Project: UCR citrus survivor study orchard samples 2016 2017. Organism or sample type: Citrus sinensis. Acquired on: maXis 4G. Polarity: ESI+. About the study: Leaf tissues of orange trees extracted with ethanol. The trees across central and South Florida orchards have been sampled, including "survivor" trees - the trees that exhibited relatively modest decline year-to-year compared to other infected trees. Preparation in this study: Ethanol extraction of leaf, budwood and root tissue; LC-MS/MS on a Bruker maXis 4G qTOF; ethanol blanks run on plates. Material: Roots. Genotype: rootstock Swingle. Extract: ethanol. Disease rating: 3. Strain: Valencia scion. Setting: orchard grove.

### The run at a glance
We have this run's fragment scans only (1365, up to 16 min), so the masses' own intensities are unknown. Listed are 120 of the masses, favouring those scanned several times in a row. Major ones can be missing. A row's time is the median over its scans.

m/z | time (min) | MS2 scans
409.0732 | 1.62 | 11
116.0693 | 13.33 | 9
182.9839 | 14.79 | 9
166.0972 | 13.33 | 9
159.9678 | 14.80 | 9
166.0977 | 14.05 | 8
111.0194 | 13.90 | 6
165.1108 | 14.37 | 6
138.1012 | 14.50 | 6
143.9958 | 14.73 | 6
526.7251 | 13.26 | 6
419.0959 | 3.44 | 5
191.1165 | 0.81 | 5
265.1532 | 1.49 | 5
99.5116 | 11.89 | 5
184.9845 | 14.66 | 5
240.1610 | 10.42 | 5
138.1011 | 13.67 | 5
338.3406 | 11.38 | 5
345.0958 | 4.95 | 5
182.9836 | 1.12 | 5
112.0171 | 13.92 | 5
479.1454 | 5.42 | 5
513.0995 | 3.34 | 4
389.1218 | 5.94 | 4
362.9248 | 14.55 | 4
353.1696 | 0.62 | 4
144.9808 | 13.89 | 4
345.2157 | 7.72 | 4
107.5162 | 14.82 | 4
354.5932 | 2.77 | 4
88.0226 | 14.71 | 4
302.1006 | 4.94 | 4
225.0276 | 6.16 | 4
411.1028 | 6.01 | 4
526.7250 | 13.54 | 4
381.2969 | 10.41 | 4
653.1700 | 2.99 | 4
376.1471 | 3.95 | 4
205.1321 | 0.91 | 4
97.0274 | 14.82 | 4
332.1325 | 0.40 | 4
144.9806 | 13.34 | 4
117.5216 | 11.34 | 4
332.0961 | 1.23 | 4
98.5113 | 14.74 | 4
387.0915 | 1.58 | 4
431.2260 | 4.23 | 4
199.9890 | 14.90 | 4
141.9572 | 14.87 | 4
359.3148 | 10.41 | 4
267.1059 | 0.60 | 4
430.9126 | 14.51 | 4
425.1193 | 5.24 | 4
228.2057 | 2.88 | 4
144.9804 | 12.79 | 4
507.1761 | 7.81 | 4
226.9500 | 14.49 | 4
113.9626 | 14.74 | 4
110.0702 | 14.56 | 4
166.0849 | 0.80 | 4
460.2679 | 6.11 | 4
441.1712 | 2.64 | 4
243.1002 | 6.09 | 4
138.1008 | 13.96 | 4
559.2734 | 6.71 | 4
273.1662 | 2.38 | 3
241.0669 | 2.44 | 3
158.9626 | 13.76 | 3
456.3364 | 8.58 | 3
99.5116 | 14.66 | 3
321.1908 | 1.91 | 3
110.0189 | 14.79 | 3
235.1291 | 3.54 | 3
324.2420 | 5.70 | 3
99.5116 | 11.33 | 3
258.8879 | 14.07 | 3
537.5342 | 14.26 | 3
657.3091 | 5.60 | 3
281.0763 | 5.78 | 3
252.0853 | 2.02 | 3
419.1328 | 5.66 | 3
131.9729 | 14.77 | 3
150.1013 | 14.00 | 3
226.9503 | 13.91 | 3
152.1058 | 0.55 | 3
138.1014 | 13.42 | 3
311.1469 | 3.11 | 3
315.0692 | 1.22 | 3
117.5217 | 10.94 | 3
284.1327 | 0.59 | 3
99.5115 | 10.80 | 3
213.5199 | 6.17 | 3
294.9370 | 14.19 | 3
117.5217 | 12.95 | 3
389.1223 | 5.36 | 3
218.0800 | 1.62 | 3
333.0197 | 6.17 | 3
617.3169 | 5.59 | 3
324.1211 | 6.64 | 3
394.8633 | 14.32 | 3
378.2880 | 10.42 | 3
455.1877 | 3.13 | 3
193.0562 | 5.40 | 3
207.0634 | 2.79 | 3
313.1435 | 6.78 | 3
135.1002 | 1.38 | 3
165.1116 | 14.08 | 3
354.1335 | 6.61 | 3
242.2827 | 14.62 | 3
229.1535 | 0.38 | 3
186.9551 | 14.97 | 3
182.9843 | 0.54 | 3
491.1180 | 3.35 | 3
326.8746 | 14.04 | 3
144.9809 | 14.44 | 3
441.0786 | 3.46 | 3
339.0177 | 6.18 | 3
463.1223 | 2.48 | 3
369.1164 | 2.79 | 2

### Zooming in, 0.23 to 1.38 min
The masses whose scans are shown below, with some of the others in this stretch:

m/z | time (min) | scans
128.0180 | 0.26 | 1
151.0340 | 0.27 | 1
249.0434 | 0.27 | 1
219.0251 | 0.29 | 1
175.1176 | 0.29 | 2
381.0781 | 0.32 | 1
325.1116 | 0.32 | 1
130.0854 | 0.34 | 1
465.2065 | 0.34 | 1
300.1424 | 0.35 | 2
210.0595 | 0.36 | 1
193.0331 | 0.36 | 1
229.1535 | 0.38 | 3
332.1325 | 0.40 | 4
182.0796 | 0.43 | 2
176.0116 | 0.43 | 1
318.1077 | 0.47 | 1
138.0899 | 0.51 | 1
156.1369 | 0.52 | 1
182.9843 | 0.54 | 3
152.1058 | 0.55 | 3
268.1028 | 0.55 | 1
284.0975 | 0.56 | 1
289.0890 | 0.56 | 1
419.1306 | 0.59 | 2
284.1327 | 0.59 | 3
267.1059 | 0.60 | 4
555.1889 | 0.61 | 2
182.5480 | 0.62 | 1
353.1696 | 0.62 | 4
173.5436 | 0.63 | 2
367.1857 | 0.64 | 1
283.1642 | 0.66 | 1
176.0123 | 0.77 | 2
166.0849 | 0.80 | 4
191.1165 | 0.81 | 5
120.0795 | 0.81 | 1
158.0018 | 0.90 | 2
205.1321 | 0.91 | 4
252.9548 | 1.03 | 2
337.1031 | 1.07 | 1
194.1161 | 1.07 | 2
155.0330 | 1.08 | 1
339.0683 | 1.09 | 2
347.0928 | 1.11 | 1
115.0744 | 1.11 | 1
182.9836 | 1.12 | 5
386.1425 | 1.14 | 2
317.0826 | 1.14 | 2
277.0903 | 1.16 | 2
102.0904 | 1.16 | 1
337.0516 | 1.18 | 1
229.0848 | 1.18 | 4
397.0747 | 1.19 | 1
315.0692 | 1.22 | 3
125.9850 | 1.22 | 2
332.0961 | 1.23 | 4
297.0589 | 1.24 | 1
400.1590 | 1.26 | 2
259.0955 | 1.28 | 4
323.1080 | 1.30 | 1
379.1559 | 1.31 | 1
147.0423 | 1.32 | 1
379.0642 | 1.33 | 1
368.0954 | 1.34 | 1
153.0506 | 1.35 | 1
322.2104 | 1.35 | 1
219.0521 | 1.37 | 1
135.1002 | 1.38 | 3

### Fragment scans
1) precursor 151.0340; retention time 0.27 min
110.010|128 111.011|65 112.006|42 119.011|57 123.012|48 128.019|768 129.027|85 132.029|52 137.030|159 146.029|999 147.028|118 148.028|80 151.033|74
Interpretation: Probably not a sample metabolite as such: magnesium adduct ion, MgC5H7N2O2+.

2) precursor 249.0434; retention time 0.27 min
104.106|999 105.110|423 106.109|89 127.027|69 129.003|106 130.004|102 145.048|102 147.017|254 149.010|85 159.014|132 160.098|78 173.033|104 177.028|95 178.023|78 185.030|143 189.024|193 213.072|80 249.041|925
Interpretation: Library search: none. No formula scored well.

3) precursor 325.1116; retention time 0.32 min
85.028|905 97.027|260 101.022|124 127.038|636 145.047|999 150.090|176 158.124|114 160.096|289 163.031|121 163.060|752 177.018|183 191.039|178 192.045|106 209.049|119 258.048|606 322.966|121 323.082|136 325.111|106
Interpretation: Composition C12H21O10+; not identified further.
Fragment ions:
- 85.028 = C4H5O2+
- 97.027 = C5H5O2+
- 101.022 = C4H5O3+
- 127.038 = C6H7O3+ (C6H14O7 lost)
- 163.060 = C6H11O5+ (C6H10O5 lost)
- 177.018 = C9H5O4+
- 325.111 = C12H21O10+ precursor

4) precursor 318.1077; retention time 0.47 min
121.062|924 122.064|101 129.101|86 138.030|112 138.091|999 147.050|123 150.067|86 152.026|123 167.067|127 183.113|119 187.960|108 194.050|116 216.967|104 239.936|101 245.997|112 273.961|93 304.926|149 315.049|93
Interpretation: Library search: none. Tentative formulas, best first: C15H16N3O5+ 0.70. Top candidate: [M+H]+ of C15H15N3O5. If C15H16N3O5+: assigned ions: 150.067 C7H8N3O+, 138.091 C8H12NO+, 138.030 C5H4N3O2+.

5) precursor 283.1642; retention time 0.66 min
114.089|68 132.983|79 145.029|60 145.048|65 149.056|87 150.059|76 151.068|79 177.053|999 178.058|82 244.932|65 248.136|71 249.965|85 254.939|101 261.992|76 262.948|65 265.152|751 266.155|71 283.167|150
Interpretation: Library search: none. Tentative formulas, best first: C14H23N2O4+ 0.68. Top candidate: [M+H]+ of C14H22N2O4. If C14H23N2O4+: peaks explained: 265.152 C14H21N2O3+, 149.056 C4H9N2O4+, 145.029 C9H5O2+. Precursor loses H2O to 265.152.

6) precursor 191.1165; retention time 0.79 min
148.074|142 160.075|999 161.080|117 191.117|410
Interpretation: [M+H]+ of C11H14N2O, probably N-Methylserotonin, CNCCc1c[nH]c2ccc(O)cc12. Likely class: Indoles and derivatives.
Fragment ions:
- 148.074 = C9H10NO+ (C2H5N lost)
- 160.075 = C10H10NO+ (CH5N lost)
- 191.117 = C11H15N2O+ precursor
Candidates for C11H14N2O [M+H]+, with the chance of each:
- N-Methylserotonin, CNCCc1c[nH]c2ccc(O)cc12, p=0.77
- none of these, p=0.23

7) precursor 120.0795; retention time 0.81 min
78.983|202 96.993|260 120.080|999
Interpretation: Composition C8H10N+; not identified further. A better scan would help confirm this.

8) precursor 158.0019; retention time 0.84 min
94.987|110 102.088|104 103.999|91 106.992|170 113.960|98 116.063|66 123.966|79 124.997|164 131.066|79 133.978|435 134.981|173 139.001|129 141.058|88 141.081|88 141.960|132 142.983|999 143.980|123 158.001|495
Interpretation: Reads as inorganic or metal-containing ion.

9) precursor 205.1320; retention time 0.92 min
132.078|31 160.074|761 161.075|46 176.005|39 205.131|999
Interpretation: Composition C12H17N2O+; not identified further. A better scan would help confirm this.

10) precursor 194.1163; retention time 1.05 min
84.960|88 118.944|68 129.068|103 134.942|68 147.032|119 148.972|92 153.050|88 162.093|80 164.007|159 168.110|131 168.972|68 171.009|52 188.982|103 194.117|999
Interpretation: Tentative composition C11H16NO2+. A better scan would help confirm this.

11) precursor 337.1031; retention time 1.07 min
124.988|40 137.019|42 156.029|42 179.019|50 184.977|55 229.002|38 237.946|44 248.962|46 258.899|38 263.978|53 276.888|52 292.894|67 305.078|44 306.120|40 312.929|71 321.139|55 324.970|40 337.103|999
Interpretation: Tentative composition C18H18NaO5+. A better scan would help confirm this.

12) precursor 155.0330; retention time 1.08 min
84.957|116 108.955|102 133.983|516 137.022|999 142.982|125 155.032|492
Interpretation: Likely formula C7H6O4 ([M+H]+, ion C7H7O4+). Likely class: Benzene and substituted derivatives. A better scan would help confirm this.
Fragment ions:
- 137.022 = C7H5O3+ (H2O lost)
Candidates for C7H6O4 [M+H]+, with the chance of each:
- 2,5-dihydroxybenzoic acid, O=C(O)c1cc(O)ccc1O, p=0.08
- 2,3-Dihydroxybenzoic acid, O=C(O)c1cccc(O)c1O, p=0.07
- 2,4-Dihydroxybenzoic acid, O=C(O)c1ccc(O)cc1O, p=0.06
- 2,6-Dihydroxybenzoic acid, O=C(O)c1c(O)cccc1O, p=0.03
- none of these, p=0.76

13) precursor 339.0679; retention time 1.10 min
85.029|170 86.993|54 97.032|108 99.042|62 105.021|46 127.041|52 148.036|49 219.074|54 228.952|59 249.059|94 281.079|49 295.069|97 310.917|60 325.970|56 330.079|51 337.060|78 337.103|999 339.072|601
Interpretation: Tentative composition C15H15O9+. A better scan would help confirm this. Some main peaks are unassigned, so the spectrum may be mixed.

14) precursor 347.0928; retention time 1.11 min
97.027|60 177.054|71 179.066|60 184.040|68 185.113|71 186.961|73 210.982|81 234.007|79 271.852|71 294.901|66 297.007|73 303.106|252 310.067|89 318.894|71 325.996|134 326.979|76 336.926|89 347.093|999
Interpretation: Tentative composition C12H20NaO10+. A better scan would help confirm this.

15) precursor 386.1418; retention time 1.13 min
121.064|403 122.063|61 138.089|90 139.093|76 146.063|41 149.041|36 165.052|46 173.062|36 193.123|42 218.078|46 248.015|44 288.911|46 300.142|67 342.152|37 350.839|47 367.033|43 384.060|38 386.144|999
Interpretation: Composition C17H24NO9+; not identified further. A better scan would help confirm this.
Fragment ions:
- 121.064 = C8H9O+
- 193.123 = C12H17O2+ (C5H7NO7 lost)
- 342.152 = C16H24NO7+ (CO2 lost)
- 386.144 = C17H24NO9+ precursor

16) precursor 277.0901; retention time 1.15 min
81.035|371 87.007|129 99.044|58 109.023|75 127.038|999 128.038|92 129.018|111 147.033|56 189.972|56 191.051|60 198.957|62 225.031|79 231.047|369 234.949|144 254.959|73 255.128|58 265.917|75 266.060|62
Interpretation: Tentative composition C11H17O8+. A better scan would help confirm this.
Fragment ions:
- 87.007 = C3H3O3+ (C8H14O5 lost)
- 99.044 = C5H7O2+ (C6H10O6 lost)
- 127.038 = C6H7O3+ (C5H10O5 lost)
- 129.018 = C5H5O4+ (C6H12O4 lost)

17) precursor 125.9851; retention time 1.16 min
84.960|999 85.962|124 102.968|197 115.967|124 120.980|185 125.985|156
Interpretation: Probably not a sample metabolite as such: calcium adduct ion, CaC3H4NO2+.

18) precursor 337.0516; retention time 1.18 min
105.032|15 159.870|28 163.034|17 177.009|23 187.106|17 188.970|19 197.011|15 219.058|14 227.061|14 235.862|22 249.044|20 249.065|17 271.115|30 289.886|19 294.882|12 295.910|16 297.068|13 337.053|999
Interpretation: Composition C13H14NaO9+; not identified further. This ion alone may not settle the call.

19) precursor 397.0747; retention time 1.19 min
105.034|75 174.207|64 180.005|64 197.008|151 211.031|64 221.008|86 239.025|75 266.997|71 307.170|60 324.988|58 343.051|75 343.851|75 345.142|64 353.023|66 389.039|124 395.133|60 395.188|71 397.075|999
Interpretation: Tentative composition C15H18NaO11+. This ion alone may not settle the call.

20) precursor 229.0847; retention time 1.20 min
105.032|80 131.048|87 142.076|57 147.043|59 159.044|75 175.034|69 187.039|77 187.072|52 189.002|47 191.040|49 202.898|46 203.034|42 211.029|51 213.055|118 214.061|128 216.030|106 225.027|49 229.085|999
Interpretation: Tentative composition C14H13O3+.

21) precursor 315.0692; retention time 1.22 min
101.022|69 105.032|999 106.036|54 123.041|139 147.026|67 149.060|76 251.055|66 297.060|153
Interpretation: Tentatively 2-benzoyloxy-3,4,5-trihydroxyhexanedioic acid, O=C(OC(C(=O)O)C(O)C(O)C(O)C(=O)O)c1ccccc1 (C13H14O9, [M+H]+).
Fragment ions:
- 101.022 = C4H5O3+
- 105.032 = C7H5O+
- 149.060 = C9H9O2+ (C4H6O7 lost)
- 251.055 = C12H11O6+ (CH2O2 + H2O lost)
- 297.060 = C13H13O8+ (H2O lost)
Candidates for C13H14O9 [M+H]+, with the chance of each:
- 2-benzoyloxy-3,4,5-trihydroxyhexanedioic acid, O=C(OC(C(=O)O)C(O)C(O)C(O)C(=O)O)c1ccccc1, p=0.64
- none of these, p=0.36

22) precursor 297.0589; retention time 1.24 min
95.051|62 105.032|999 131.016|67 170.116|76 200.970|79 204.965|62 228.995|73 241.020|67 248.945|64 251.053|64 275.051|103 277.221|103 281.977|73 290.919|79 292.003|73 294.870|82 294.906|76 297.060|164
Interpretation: Elutes with scan 21, and the two masses fit one molecule, C13H14O9, as [M+H]+ there and [M+H-H2O]+ here. So this ion is probably C13H13O8+.

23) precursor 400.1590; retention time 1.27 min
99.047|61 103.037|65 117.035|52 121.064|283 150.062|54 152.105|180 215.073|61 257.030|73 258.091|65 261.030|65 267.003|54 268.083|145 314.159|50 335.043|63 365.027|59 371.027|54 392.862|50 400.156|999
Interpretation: Composition C18H26NO9+; not identified further. A better scan would help confirm this.

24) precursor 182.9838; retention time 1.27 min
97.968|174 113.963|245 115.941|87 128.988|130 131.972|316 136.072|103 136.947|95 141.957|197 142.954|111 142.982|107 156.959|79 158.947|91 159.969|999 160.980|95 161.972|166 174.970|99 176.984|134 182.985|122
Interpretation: Reads as inorganic or metal-containing ion. A better scan would help confirm this.

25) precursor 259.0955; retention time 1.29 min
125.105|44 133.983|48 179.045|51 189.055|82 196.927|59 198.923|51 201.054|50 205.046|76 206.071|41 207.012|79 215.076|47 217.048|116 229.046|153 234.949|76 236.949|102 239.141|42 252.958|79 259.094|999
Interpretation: Composition C15H15O4+; not identified further. A better scan would help confirm this.

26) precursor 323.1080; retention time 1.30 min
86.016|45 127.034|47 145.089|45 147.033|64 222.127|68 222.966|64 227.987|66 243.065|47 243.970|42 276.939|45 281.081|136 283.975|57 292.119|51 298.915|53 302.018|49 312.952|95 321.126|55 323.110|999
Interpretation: Tentative composition C14H20NaO7+. This ion alone may not settle the call.

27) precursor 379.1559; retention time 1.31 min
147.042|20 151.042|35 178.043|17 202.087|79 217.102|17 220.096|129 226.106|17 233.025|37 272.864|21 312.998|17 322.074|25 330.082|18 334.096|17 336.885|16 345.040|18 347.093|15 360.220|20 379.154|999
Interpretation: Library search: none. No formula scored well. Precursor loses C2H7N to 334.096, C6H10O5 to 217.102.

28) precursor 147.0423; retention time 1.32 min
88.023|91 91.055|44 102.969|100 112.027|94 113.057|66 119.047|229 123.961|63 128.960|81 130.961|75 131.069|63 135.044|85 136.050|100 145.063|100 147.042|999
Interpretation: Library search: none. No formula scored well. Precursor loses CO to 119.047. By mass alone: 91.055 C7H7+.

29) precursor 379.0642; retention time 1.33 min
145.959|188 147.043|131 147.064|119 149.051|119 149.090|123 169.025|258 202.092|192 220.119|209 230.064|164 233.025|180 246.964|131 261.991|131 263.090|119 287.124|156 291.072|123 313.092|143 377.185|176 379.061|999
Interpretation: Tentative composition C15H16NaO10+. A better scan would help confirm this.

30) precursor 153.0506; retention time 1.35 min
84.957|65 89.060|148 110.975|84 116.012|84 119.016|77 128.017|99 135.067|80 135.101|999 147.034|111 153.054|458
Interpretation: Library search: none. No formula scored well. By mass alone: 89.060 C4H9O2+.

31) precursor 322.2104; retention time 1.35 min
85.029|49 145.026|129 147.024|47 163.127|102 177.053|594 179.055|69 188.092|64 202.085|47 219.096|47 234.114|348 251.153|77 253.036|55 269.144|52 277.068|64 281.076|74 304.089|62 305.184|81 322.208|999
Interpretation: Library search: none. Tentative formulas, best first: C17H28N3O3+ 0.63. Top candidate: [M+H]+ of C17H27N3O3. If C17H28N3O3+: peaks explained: 305.184 C17H25N2O3+, 251.153 C17H19N2+, 234.114 C13H16NO3+, 85.029 C4H5O2+. Precursor loses NH3 to 305.184.

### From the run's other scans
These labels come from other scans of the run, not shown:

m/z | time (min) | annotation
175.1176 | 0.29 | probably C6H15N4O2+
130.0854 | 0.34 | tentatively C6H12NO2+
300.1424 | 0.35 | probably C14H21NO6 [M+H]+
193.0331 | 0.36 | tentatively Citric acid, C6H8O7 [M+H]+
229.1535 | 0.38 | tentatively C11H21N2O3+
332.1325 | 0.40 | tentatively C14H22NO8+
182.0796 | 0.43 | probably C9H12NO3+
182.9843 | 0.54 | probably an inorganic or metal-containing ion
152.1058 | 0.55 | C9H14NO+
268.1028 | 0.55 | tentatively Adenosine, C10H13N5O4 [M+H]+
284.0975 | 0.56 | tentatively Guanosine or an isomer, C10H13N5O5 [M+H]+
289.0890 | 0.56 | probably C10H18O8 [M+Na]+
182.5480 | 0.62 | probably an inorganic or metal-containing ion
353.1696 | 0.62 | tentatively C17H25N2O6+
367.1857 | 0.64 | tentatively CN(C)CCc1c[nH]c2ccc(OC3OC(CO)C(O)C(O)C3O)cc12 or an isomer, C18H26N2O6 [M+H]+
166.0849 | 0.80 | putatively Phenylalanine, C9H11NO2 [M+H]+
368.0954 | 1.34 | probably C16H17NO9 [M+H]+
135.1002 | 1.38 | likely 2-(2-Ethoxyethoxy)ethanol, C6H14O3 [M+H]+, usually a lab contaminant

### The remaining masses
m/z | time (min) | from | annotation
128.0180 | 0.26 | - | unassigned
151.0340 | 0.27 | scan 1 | probably a magnesium adduct ion
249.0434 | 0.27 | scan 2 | unassigned
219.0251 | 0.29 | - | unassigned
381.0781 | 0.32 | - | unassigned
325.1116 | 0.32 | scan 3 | C12H21O10+
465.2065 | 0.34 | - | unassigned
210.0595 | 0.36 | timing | probably [M+NH4]+ of the molecule that gives 193.0331 (tentatively Citric acid)
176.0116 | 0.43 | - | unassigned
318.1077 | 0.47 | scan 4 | unassigned
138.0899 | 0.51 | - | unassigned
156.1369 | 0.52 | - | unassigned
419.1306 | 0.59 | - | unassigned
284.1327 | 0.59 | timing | probably [M+NH4]+ of the molecule that gives 289.0890 (C10H18O8)
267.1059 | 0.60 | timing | probably [M+H]+ of the molecule that gives 289.0890 (C10H18O8)
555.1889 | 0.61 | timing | probably [2M+Na]+ of the molecule that gives 289.0890 (C10H18O8)
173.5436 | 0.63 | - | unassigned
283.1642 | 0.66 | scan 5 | unassigned
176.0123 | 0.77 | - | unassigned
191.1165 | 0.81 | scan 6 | likely N-Methylserotonin, C11H14N2O [M+H]+
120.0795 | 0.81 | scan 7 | probably C8H10N+
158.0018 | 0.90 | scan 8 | probably an inorganic or metal-containing ion
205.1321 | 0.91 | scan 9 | probably C12H17N2O+
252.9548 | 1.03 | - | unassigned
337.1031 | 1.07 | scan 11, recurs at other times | tentatively C18H18NaO5+ (perhaps background, or a peak's tail)
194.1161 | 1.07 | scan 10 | tentatively C11H16NO2+
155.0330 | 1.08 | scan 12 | probably C7H6O4 [M+H]+
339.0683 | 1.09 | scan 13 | tentatively C15H15O9+ (the spectrum may be mixed)
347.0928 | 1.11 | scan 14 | tentatively C12H20NaO10+
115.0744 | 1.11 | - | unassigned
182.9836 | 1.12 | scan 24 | probably an inorganic or metal-containing ion
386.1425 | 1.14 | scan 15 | probably C17H24NO9+
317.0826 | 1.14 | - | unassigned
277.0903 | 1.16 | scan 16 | tentatively C11H17O8+
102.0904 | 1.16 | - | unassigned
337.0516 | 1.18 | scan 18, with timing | probably [M+Na]+ of the molecule that gives 315.0692 (C13H14O9)
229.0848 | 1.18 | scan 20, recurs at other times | tentatively C14H13O3+ (perhaps background, or a peak's tail)
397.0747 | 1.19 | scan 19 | tentatively C15H18NaO11+
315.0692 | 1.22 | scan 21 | tentatively 2-benzoyloxy-3,4,5-trihydroxyhexanedioic acid, C13H14O9 [M+H]+
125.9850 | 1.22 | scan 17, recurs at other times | probably a calcium adduct ion (perhaps background, or a peak's tail)
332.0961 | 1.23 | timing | probably [M+NH4]+ of the molecule that gives 315.0692 (C13H14O9)
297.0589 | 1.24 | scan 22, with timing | probably [M+H-H2O]+ of the molecule that gives 315.0692 (C13H14O9)
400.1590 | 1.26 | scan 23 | probably C18H26NO9+
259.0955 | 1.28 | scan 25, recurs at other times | probably C15H15O4+ (perhaps background, or a peak's tail)
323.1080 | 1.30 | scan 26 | tentatively C14H20NaO7+
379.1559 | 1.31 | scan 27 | unassigned
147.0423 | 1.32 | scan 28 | unassigned
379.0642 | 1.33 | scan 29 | tentatively C15H16NaO10+
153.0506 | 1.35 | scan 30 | unassigned
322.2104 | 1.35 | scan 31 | unassigned
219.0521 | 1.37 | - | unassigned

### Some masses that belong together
- At 0.36 min, 2 masses probably come from one molecule, tentatively Citric acid (C6H8O7): 193.0331 [M+H]+ and 210.0595 [M+NH4]+.
- At 0.56 min, 4 masses probably come from one molecule, C10H18O8: 289.0890 [M+Na]+, 267.1059 [M+H]+, 284.1327 [M+NH4]+ and 555.1889 [2M+Na]+.
- At 1.22 min, 4 masses probably come from one molecule, tentatively 2-benzoyloxy-3,4,5-trihydroxyhexanedioic acid (C13H14O9): 315.0692 [M+H]+, 337.0516 [M+Na]+, 332.0961 [M+NH4]+ and 297.0589 [M+H-H2O]+.